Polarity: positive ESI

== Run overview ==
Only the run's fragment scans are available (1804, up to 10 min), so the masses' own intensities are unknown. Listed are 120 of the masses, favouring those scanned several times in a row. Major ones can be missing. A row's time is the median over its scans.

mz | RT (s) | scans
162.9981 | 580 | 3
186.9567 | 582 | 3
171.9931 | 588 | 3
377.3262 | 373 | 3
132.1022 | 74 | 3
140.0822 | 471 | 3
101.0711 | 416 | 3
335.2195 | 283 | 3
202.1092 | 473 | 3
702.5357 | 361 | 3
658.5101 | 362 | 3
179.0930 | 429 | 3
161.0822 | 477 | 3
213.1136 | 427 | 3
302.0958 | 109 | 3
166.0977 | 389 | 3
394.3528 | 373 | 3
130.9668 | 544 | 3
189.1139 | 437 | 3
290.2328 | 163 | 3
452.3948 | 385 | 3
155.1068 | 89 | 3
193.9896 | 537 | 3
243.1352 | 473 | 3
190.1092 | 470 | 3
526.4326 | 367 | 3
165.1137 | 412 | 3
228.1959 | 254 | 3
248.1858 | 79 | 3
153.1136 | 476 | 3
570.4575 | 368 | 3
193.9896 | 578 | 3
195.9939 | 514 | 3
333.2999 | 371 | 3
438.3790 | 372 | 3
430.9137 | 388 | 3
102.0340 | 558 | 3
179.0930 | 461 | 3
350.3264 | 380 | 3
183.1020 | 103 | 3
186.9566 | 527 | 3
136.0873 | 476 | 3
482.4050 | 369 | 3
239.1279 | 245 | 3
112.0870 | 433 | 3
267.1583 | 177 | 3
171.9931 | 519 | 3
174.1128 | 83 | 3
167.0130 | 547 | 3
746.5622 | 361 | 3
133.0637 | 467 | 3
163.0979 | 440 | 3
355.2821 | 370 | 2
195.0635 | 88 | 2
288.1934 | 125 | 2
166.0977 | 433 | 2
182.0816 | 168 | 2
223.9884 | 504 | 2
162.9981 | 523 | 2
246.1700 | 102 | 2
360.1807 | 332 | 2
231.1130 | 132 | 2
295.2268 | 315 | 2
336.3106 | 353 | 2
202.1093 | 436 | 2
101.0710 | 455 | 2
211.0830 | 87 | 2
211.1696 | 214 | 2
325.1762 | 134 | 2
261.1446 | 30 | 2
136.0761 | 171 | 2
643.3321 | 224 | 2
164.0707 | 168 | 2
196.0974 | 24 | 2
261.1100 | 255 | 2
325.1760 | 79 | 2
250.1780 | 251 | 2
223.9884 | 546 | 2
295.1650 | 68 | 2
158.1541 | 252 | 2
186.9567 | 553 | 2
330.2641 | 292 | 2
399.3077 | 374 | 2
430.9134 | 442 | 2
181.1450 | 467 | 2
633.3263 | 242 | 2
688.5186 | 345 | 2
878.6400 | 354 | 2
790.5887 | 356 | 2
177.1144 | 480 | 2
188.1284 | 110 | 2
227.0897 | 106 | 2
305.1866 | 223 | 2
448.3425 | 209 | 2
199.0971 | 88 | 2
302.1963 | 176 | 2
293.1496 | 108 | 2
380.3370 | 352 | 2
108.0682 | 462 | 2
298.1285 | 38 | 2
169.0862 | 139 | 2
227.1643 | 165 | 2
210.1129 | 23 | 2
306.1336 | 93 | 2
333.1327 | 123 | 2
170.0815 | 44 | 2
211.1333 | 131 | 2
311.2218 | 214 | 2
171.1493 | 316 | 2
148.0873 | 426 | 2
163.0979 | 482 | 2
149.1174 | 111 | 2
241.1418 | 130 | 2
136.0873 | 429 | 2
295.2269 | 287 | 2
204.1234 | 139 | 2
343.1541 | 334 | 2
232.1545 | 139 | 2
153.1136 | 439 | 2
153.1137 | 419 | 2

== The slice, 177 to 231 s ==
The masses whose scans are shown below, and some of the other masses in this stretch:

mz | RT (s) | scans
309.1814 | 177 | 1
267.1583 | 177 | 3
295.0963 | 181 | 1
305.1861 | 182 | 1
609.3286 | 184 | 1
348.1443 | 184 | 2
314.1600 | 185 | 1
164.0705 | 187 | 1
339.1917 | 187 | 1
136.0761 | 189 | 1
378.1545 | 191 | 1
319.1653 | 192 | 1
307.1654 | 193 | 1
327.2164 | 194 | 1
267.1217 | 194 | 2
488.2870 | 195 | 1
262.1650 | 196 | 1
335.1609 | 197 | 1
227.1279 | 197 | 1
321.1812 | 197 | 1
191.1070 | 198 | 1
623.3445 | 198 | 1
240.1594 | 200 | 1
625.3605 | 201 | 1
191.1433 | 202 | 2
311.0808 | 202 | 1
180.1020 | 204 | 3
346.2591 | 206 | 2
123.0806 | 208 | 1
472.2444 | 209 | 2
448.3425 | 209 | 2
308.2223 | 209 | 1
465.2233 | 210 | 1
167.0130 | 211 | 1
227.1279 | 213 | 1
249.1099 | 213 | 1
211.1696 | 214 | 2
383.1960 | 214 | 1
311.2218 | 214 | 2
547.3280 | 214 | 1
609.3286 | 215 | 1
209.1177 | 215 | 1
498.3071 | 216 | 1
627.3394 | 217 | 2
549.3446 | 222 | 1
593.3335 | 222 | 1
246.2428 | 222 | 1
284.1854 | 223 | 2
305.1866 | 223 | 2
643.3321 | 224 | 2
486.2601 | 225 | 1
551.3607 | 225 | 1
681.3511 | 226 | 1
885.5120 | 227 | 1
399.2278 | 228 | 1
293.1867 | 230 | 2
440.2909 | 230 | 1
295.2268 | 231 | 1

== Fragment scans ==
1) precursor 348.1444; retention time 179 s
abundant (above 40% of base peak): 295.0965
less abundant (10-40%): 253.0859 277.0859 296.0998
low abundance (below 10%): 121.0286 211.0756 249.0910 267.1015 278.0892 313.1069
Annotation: Ion formula C18H22NO6+; adduct and structure open. Confidence 0.99.
Peaks:
- 121.0286 C7H5O2+
- 253.0859 C16H13O3+
- 277.0859 C18H13O3+
- 295.0965 C18H15O4+ loss of 2 H2O + NH3
- 313.1069 C18H17O5+ loss of H2O + NH3

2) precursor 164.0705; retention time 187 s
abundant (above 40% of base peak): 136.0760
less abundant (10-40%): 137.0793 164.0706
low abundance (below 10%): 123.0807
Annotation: Ion formula C9H10NO2+; adduct and structure open. Confidence 0.98.
Ranked candidates for C9H11NO3 [M+H-H2O]+:
- 0.15 Tyrosine, NC(Cc1ccc(O)cc1)C(=O)O
- 0.05 2-(2-imino-6-oxocyclohexylidene)propanoic acid, CC(C(=O)O)=C1C(=N)CCCC1=O
- 0.04 CC(=O)c1c(CO)cnc(C)c1O
- 0.03 3-Hydroxyphenylalanine, NC(Cc1cccc(O)c1)C(=O)O
- 0.73 other
Peaks:
- 136.0760 C8H10NO+ loss of CO
- 164.0706 C9H10NO2+ precursor

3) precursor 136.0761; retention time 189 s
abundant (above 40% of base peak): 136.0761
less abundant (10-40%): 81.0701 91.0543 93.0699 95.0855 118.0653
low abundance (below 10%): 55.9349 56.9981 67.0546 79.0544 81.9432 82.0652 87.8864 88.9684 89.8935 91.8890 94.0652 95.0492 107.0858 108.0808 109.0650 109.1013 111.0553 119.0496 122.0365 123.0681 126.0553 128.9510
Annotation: Ion formula C8H10NO+; adduct and structure open. Confidence 1.00.
Peaks:
- 67.0546 C5H7+ loss of C3H3NO
- 79.0544 C6H7+ loss of C2H3NO
- 81.0701 C6H9+ loss of C2HNO
- 82.0652 C5H8N+ loss of C3H2O
- 91.0543 C7H7+ loss of CH3NO
- 93.0699 C7H9+ loss of HNCO
- 94.0652 C6H8N+ loss of C2H2O
- 95.0492 C6H7O+ loss of C2H3N
- 108.0808 C7H10N+ loss of CO
- 109.0650 C7H9O+ loss of HCN
- 118.0653 C8H8N+ loss of H2O
- 119.0496 C8H7O+ loss of NH3
- 123.0681 C7H9NO+•
- 136.0761 C8H10NO+ precursor

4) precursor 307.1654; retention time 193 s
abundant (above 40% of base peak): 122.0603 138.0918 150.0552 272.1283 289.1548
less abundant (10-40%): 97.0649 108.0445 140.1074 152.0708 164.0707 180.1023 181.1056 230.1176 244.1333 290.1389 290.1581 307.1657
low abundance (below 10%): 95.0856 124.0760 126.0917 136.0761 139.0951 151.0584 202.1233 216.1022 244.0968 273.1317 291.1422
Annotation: Ion formula C16H23N2O4+; adduct and structure open. Confidence 0.98.
Peaks:
- 95.0856 C7H11+
- 97.0649 C6H9O+
- 108.0445 C6H6NO+
- 122.0603 C7H8NO+
- 124.0760 C7H10NO+
- 126.0917 C7H12NO+
- 136.0761 C8H10NO+
- 138.0918 C8H12NO+
- 140.1074 C8H14NO+
- 150.0552 C8H8NO2+
- 152.0708 C8H10NO2+
- 164.0707 C9H10NO2+
- 180.1023 C10H14NO2+
- 202.1233 C13H16NO+
- 216.1022 C13H14NO2+ loss of C3H9NO2
- 230.1176 C14H16NO2+ loss of C2H7NO2
- 244.0968 C14H14NO3+
- 244.1333 C15H18NO2+ loss of CH5NO2
- 272.1283 C16H18NO3+ loss of H2O + NH3
- 289.1548 C16H21N2O3+ loss of H2O
- 290.1389 C16H20NO4+ loss of NH3
- 307.1657 C16H23N2O4+ precursor

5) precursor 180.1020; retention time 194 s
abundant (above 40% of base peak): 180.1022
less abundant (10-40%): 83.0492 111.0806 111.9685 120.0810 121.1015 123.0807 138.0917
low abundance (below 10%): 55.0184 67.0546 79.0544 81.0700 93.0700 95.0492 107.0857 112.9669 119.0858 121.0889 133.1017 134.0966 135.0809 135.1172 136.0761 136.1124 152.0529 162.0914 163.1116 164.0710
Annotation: Ion formula C10H14NO2+; adduct and structure open. May be an in-source fragment. Confidence 1.00.
Peaks:
- 55.0184 C3H3O+
- 67.0546 C5H7+
- 79.0544 C6H7+
- 81.0700 C6H9+ loss of C4H5NO2
- 83.0492 C5H7O+ loss of C5H7NO
- 93.0700 C7H9+ loss of C3H5NO2
- 95.0492 C6H7O+ loss of C4H7NO
- 107.0857 C8H11+ loss of C2H3NO2
- 111.0806 C7H11O+ loss of C3H3NO
- 119.0858 C9H11+ loss of CH3NO2
- 120.0810 C8H10N+ loss of C2H4O2
- 121.0889 C8H11N+•
- 121.1015 C9H13+ loss of CHNO2
- 123.0807 C8H11O+ loss of C2H3NO
- 134.0966 C9H12N+ loss of CH2O2
- 135.0809 C9H11O+ loss of CH3NO
- 136.0761 C8H10NO+ loss of C2H4O
- 136.1124 C9H14N+ loss of CO2
- 138.0917 C8H12NO+ loss of C2H2O
- 162.0914 C10H12NO+ loss of H2O
- 164.0710 C9H10NO2+ loss of CH4
- 180.1022 C10H14NO2+ precursor

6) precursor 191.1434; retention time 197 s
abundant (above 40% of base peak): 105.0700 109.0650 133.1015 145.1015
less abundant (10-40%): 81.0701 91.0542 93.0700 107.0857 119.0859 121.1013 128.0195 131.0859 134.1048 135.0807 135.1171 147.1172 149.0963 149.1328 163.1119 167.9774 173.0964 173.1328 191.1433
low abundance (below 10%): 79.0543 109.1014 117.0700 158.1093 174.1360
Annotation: Ion formula C13H19O+; adduct and structure open. Confidence 1.00.
Peaks:
- 79.0543 C6H7+
- 81.0701 C6H9+
- 91.0542 C7H7+
- 93.0700 C7H9+ loss of C6H10O
- 105.0700 C8H9+ loss of C5H10O
- 107.0857 C8H11+ loss of C5H8O
- 109.0650 C7H9O+ loss of C6H10
- 109.1014 C8H13+ loss of C5H6O
- 117.0700 C9H9+ loss of C4H10O
- 119.0859 C9H11+ loss of C4H8O
- 121.1013 C9H13+ loss of C4H6O
- 131.0859 C10H11+ loss of C3H8O
- 133.1015 C10H13+ loss of C3H6O
- 135.0807 C9H11O+ loss of C4H8
- 135.1171 C10H15+ loss of C3H4O
- 145.1015 C11H13+ loss of C2H6O
- 147.1172 C11H15+ loss of C2H4O
- 149.0963 C10H13O+ loss of C3H6
- 149.1328 C11H17+ loss of C2H2O
- 163.1119 C11H15O+ loss of C2H4
- 173.1328 C13H17+ loss of H2O
- 191.1433 C13H19O+ precursor

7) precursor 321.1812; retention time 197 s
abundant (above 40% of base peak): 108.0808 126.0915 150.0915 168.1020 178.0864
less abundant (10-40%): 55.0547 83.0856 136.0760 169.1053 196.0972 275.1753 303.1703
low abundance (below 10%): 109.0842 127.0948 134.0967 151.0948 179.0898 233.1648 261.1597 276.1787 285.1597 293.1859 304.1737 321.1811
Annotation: Ion formula C17H25N2O4+; adduct and structure open. Confidence 1.00.
Peaks:
- 55.0547 C4H7+
- 83.0856 C6H11+
- 108.0808 C7H10N+
- 126.0915 C7H12NO+
- 134.0967 C9H12N+
- 136.0760 C8H10NO+
- 150.0915 C9H12NO+
- 168.1020 C9H14NO2+
- 178.0864 C10H12NO2+
- 196.0972 C10H14NO3+
- 233.1648 C14H21N2O+ loss of C3H4O3
- 261.1597 C15H21N2O2+ loss of C2H4O2
- 275.1753 C16H23N2O2+ loss of CH2O2
- 293.1859 C16H25N2O3+ loss of CO
- 303.1703 C17H23N2O3+ loss of H2O
- 321.1811 C17H25N2O4+ precursor

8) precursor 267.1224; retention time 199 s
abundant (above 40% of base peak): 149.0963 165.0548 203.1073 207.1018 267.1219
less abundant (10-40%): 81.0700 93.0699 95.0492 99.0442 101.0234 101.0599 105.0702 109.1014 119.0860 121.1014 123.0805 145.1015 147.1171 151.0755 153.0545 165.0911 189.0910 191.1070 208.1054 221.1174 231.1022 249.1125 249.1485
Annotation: Ion formula probably C14H19O5+. Confidence 0.79.
Peaks:
- 81.0700 C6H9+
- 93.0699 C7H9+
- 95.0492 C6H7O+
- 99.0442 C5H7O2+
- 101.0234 C4H5O3+
- 101.0599 C5H9O2+
- 105.0702 C8H9+
- 109.1014 C8H13+
- 119.0860 C9H11+
- 121.1014 C9H13+
- 123.0805 C8H11O+
- 145.1015 C11H13+
- 147.1171 C11H15+
- 149.0963 C10H13O+
- 151.0755 C9H11O2+
- 153.0545 C8H9O3+
- 165.0548 C9H9O3+
- 165.0911 C10H13O2+
- 189.0910 C12H13O2+ loss of C2H6O3
- 191.1070 C12H15O2+ loss of C2H4O3
- 203.1073 C13H15O2+ loss of CH2O2 + H2O
- 207.1018 C12H15O3+ loss of C2H4O2
- 221.1174 C13H17O3+ loss of CH2O2
- 231.1022 C14H15O3+ loss of 2 H2O
- 249.1125 C14H17O4+ loss of H2O
- 267.1219 C14H19O5+ precursor

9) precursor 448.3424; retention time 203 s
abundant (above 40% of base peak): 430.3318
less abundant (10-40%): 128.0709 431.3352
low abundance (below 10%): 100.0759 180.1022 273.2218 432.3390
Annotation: Ion formula C27H46NO4+; adduct and structure open. Confidence 1.00.
Peaks:
- 100.0759 C5H10NO+
- 128.0709 C6H10NO2+
- 180.1022 C10H14NO2+
- 430.3318 C27H44NO3+ loss of H2O

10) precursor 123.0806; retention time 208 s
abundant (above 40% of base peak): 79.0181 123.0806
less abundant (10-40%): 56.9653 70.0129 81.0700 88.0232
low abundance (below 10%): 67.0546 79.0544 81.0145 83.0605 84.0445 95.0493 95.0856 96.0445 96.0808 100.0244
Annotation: Ion C8H11O+, likely [M+H]+ of C8H10O; structure open. Confidence 0.99.
Peaks:
- 79.0181 C5H3O+ loss of C3H8
- 79.0544 C6H7+ loss of C2H4O
- 81.0700 C6H9+ loss of C2H2O
- 95.0493 C6H7O+ loss of C2H4
- 95.0856 C7H11+ loss of CO
- 123.0806 C8H11O+ precursor

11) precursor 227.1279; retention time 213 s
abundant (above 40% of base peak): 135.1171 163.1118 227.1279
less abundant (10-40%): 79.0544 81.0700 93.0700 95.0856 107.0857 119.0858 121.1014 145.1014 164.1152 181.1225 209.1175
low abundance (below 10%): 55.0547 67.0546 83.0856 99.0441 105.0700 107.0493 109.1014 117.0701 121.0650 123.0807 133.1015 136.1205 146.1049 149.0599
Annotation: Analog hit: Dodecanedioic acid | O=C(O)CCCCCCCCCCC(=O)O | [M+H]+ | delta -4.0313 | -H4. Formula C12H18O4, [M+H]+. Treat the relationship as a lead only.
Peaks:
- 55.0547 C4H7+
- 67.0546 C5H7+
- 79.0544 C6H7+
- 81.0700 C6H9+
- 83.0856 C6H11+
- 93.0700 C7H9+
- 95.0856 C7H11+
- 105.0700 C8H9+
- 107.0493 C7H7O+
- 107.0857 C8H11+
- 109.1014 C8H13+
- 117.0701 C9H9+
- 119.0858 C9H11+
- 121.0650 C8H9O+
- 121.1014 C9H13+
- 133.1015 C10H13+ loss of C2H6O4
- 135.1171 C10H15+ loss of C2H4O4
- 145.1014 C11H13+
- 163.1118 C11H15O+ loss of CH2O2 + H2O
- 181.1225 C11H17O2+ loss of CH2O2
- 209.1175 C12H17O3+ loss of H2O
- 227.1279 C12H19O4+ precursor

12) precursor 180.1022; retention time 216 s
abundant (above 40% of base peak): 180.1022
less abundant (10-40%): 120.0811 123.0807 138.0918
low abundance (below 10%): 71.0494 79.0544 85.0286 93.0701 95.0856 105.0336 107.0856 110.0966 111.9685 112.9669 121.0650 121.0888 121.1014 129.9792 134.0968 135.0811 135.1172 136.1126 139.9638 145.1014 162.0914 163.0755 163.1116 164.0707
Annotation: Ion formula C10H14NO2+; adduct and structure open. May be an in-source fragment. Confidence 1.00.
Peaks:
- 71.0494 C4H7O+
- 79.0544 C6H7+
- 85.0286 C4H5O2+ loss of C6H9N
- 93.0701 C7H9+ loss of C3H5NO2
- 95.0856 C7H11+ loss of C3H3NO2
- 105.0336 C7H5O+ loss of C3H9NO
- 107.0856 C8H11+ loss of C2H3NO2
- 110.0966 C7H12N+ loss of C3H2O2
- 120.0811 C8H10N+ loss of C2H4O2
- 121.0650 C8H9O+ loss of C2H5NO
- 121.0888 C8H11N+•
- 121.1014 C9H13+ loss of CHNO2
- 123.0807 C8H11O+ loss of C2H3NO
- 134.0968 C9H12N+ loss of CH2O2
- 135.0811 C9H11O+ loss of CH3NO
- 136.1126 C9H14N+ loss of CO2
- 138.0918 C8H12NO+ loss of C2H2O
- 162.0914 C10H12NO+ loss of H2O
- 163.0755 C10H11O2+ loss of NH3
- 164.0707 C9H10NO2+ loss of CH4
- 180.1022 C10H14NO2+ precursor

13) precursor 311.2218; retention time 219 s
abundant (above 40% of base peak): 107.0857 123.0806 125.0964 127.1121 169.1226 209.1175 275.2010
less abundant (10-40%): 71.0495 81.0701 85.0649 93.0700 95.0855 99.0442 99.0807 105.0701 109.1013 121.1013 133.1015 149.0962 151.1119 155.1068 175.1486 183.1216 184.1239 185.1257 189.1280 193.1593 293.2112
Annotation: Ion formula C18H31O4+; adduct and structure open. Confidence 1.00.
Peaks:
- 71.0495 C4H7O+
- 81.0701 C6H9+
- 85.0649 C5H9O+
- 93.0700 C7H9+
- 95.0855 C7H11+
- 99.0442 C5H7O2+
- 99.0807 C6H11O+
- 105.0701 C8H9+
- 107.0857 C8H11+
- 109.1013 C8H13+
- 121.1013 C9H13+
- 123.0806 C8H11O+
- 125.0964 C8H13O+
- 127.1121 C8H15O+
- 133.1015 C10H13+
- 149.0962 C10H13O+
- 151.1119 C10H15O+
- 155.1068 C9H15O2+
- 169.1226 C10H17O2+
- 175.1486 C13H19+
- 193.1593 C13H21O+
- 209.1175 C12H17O3+
- 275.2010 C18H27O2+ loss of 2 H2O
- 293.2112 C18H29O3+ loss of H2O

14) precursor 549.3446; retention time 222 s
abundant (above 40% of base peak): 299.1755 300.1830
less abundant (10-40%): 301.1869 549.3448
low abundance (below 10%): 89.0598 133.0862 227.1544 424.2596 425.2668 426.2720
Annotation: Ion C32H45N4O4+, likely [M+H]+ of C32H44N4O4; structure open. Confidence 0.88. Class: Tetrapyrroles and derivatives. This scan alone may not settle the call.
Peaks:
- 299.1755 C18H23N2O2+
- 300.1830 C18H24N2O2+•
- 424.2596 C25H34N3O3+
- 549.3448 C32H45N4O4+ precursor

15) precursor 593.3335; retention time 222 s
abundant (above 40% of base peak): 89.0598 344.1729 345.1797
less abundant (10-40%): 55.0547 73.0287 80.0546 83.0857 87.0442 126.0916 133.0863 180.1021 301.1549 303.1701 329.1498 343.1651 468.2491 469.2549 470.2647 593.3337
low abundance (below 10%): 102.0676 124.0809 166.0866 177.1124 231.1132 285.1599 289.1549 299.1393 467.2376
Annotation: Ion C33H45N4O6+, likely [M+H]+ of C33H44N4O6; structure open. Confidence 0.75. Class: Tetrapyrroles and derivatives.
Ranked candidates for C33H44N4O6 [M+H]+:
- 0.48 Urobilinogen, CCC1=C(C)C(Cc2[nH]c(Cc3[nH]c(CC4NC(=O)C(C)=C4CC)c(C)c3CCC(=O)O)c(CCC(=O)O)c2C)NC1=O
- 0.04 CCC=C(C)C(Cc1[nH]c(C=C2N=C(CC3NC(=O)C(C)=C3CC)C(C)=C2CCC(=O)O)c(CCC(=O)O)c1C)NC=O
- 0.48 other
Peaks:
- 55.0547 C4H7+
- 73.0287 C3H5O2+
- 83.0857 C6H11+
- 87.0442 C4H7O2+
- 126.0916 C7H12NO+
- 166.0866 C9H12NO2+
- 180.1021 C10H14NO2+
- 231.1132 C13H15N2O2+
- 285.1599 C17H21N2O2+
- 289.1549 C16H21N2O3+
- 299.1393 C17H19N2O3+
- 301.1549 C17H21N2O3+
- 303.1701 C17H23N2O3+
- 329.1498 C18H21N2O4+
- 343.1651 C19H23N2O4+
- 344.1729 C19H24N2O4+•
- 468.2491 C26H34N3O5+
- 470.2647 C26H36N3O5+
- 593.3337 C33H45N4O6+ precursor

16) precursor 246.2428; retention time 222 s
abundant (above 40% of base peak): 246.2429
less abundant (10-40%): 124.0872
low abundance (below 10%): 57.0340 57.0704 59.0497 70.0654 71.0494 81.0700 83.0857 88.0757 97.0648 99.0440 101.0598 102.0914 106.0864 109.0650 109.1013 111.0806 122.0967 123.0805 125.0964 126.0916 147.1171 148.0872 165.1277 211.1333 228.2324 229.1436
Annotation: Ion formula C14H32NO2+; adduct and structure open.

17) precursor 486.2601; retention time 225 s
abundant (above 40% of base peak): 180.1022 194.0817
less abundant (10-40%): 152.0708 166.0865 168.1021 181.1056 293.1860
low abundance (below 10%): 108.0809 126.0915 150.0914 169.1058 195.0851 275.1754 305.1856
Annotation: Ion C26H36N3O6+, likely [M+H]+ of C26H35N3O6; structure open. Confidence 0.80.
Ranked candidates for C26H35N3O6 [M+H]+:
- 0.12 CCC1C(=O)NC(Cc2[nH]c(Cc3[nH]c(C=O)c(C)c3CCC(=O)O)c(CCC(=O)O)c2C)C1C (in silico)
- 0.88 other
Peaks:
- 126.0915 C7H12NO+
- 150.0914 C9H12NO+
- 152.0708 C8H10NO2+
- 166.0865 C9H12NO2+
- 168.1021 C9H14NO2+
- 180.1022 C10H14NO2+
- 194.0817 C10H12NO3+
- 275.1754 C16H23N2O2+
- 293.1860 C16H25N2O3+
- 305.1856 C17H25N2O3+

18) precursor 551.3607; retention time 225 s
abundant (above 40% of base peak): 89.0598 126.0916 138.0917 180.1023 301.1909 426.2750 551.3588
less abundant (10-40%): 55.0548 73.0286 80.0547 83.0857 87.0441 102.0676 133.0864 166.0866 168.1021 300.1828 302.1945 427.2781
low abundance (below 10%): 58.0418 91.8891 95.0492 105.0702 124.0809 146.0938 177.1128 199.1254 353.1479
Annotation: Small ions: 138.0917 C8H12NO+, 133.0864 C6H13O3+, 126.0916 C7H12NO+, 105.0702 C8H9+, 95.0492 C6H7O+, 89.0598 C4H9O2+, 87.0441 C4H7O2+, 83.0857 C6H11+, 73.0286 C3H5O2+, 55.0548 C4H7+. Often a marker: 133.0864 (polyethylene glycol unit), 89.0598 (polyethylene glycol unit); isomers are possible. No confident formula. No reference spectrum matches.

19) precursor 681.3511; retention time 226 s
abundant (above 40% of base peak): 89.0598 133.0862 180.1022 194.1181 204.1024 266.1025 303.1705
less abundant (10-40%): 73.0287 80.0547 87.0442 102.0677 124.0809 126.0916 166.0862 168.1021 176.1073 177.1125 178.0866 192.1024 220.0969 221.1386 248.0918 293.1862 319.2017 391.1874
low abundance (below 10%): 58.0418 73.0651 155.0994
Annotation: Small ions: 133.0862 C6H13O3+, 126.0916 C7H12NO+, 89.0598 C4H9O2+, 87.0442 C4H7O2+, 73.0651 C4H9O+, 73.0287 C3H5O2+. Often a marker: 133.0862 (polyethylene glycol unit), 89.0598 (polyethylene glycol unit); isomers are possible. No confident formula. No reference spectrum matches.

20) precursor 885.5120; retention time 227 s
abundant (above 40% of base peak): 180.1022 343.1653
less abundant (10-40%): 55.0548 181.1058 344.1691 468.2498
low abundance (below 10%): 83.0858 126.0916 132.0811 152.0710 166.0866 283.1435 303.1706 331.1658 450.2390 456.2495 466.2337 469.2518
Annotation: Small ions: 126.0916 C7H12NO+, 83.0858 C6H11+, 55.0548 C4H7+. No confident formula. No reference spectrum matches.

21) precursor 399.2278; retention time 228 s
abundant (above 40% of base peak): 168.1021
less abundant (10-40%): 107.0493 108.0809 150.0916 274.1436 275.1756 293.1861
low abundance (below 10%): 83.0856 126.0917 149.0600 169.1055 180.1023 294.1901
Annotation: Ion C23H31N2O4+, likely [M+H]+ of C23H30N2O4; structure open. Confidence 0.85.
Peaks:
- 107.0493 C7H7O+
- 108.0809 C7H10N+
- 126.0917 C7H12NO+
- 150.0916 C9H12NO+
- 168.1021 C9H14NO2+
- 180.1023 C10H14NO2+
- 274.1436 C16H20NO3+
- 275.1756 C16H23N2O2+
- 293.1861 C16H25N2O3+

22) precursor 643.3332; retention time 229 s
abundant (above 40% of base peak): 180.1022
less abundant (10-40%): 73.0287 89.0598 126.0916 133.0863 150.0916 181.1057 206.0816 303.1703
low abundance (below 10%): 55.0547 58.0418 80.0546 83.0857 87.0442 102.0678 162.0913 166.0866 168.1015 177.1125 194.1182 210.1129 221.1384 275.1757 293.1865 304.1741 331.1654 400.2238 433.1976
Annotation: Ion formula probably C28H47N6O11+. This spectrum alone may not be enough to confirm it. Confidence 0.64.
Peaks:
- 55.0547 C4H7+
- 73.0287 C3H5O2+
- 83.0857 C6H11+
- 87.0442 C4H7O2+
- 89.0598 C4H9O2+
- 126.0916 C7H12NO+
- 133.0863 C6H13O3+
- 150.0916 C9H12NO+
- 162.0913 C10H12NO+
- 166.0866 C9H12NO2+
- 168.1015 C9H14NO2+
- 177.1125 C8H17O4+
- 180.1022 C10H14NO2+
- 194.1182 C11H16NO2+
- 206.0816 C11H12NO3+
- 210.1129 C11H16NO3+
- 221.1384 C10H21O5+
- 275.1757 C16H23N2O2+
- 303.1703 C17H23N2O3+
- 331.1654 C18H23N2O4+
- 400.2238 C22H30N3O4+
- 433.1976 C22H29N2O7+

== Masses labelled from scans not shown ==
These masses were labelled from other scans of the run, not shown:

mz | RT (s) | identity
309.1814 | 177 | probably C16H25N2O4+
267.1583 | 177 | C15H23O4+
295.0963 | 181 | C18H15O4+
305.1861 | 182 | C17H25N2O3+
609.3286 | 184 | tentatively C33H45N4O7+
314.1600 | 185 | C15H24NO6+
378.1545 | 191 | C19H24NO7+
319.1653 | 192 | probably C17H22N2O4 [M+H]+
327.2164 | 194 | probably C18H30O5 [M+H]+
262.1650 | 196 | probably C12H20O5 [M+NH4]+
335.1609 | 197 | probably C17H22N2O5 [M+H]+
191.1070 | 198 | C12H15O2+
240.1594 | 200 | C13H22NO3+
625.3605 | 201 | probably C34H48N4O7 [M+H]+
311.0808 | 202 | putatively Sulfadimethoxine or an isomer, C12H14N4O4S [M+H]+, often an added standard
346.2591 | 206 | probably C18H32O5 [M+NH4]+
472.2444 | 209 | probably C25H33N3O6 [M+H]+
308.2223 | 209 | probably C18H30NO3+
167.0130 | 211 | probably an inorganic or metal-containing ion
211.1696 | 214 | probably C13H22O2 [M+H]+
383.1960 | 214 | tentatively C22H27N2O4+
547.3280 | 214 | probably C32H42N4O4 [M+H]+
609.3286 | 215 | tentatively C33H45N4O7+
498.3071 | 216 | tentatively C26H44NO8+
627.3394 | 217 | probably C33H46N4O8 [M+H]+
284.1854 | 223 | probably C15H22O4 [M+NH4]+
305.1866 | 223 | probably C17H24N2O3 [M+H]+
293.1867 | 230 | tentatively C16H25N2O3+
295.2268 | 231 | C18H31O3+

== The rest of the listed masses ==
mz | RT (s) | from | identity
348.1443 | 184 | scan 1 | C18H22NO6+
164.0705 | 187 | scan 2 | C9H10NO2+
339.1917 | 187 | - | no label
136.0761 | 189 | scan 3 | C8H10NO+
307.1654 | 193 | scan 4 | C16H23N2O4+
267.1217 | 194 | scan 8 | tentatively C14H19O5+
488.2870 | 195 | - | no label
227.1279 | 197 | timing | probably [M+H-H2O]+ of the molecule that gives 262.1650 (C12H20O5)
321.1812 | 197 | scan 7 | C17H25N2O4+
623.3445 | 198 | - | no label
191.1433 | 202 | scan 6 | C13H19O+
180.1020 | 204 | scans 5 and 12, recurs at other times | C10H14NO2+ (perhaps background, or a peak's tail)
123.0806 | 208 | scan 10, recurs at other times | probably C8H10O [M+H]+ (perhaps background, or a peak's tail)
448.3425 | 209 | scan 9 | C27H46NO4+
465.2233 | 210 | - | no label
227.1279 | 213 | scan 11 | probably C12H18O4 [M+H]+
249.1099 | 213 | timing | probably [M+Na]+ of the molecule that gives 227.1279 (C12H18O4)
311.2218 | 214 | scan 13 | C18H31O4+
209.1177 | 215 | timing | probably [M+H-H2O]+ of the molecule that gives 227.1279 (C12H18O4)
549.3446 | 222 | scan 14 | probably C32H44N4O4 [M+H]+
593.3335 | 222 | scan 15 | probably C33H44N4O6 [M+H]+
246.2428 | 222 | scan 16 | probably C14H32NO2+
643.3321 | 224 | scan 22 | tentatively C28H47N6O11+
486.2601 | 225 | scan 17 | probably C26H35N3O6 [M+H]+
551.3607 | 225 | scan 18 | no label
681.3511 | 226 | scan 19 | no label
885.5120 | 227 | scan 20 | no label
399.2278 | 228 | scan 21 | probably C23H30N2O4 [M+H]+
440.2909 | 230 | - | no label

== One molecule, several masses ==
- At 196 s, 2 masses probably come from one molecule, C12H20O5: 262.1650 [M+NH4]+ and 227.1279 [M+H-H2O]+.
- At 213 s, 3 masses probably come from one molecule, C12H18O4: 227.1279 [M+H]+, 249.1099 [M+Na]+ and 209.1177 [M+H-H2O]+.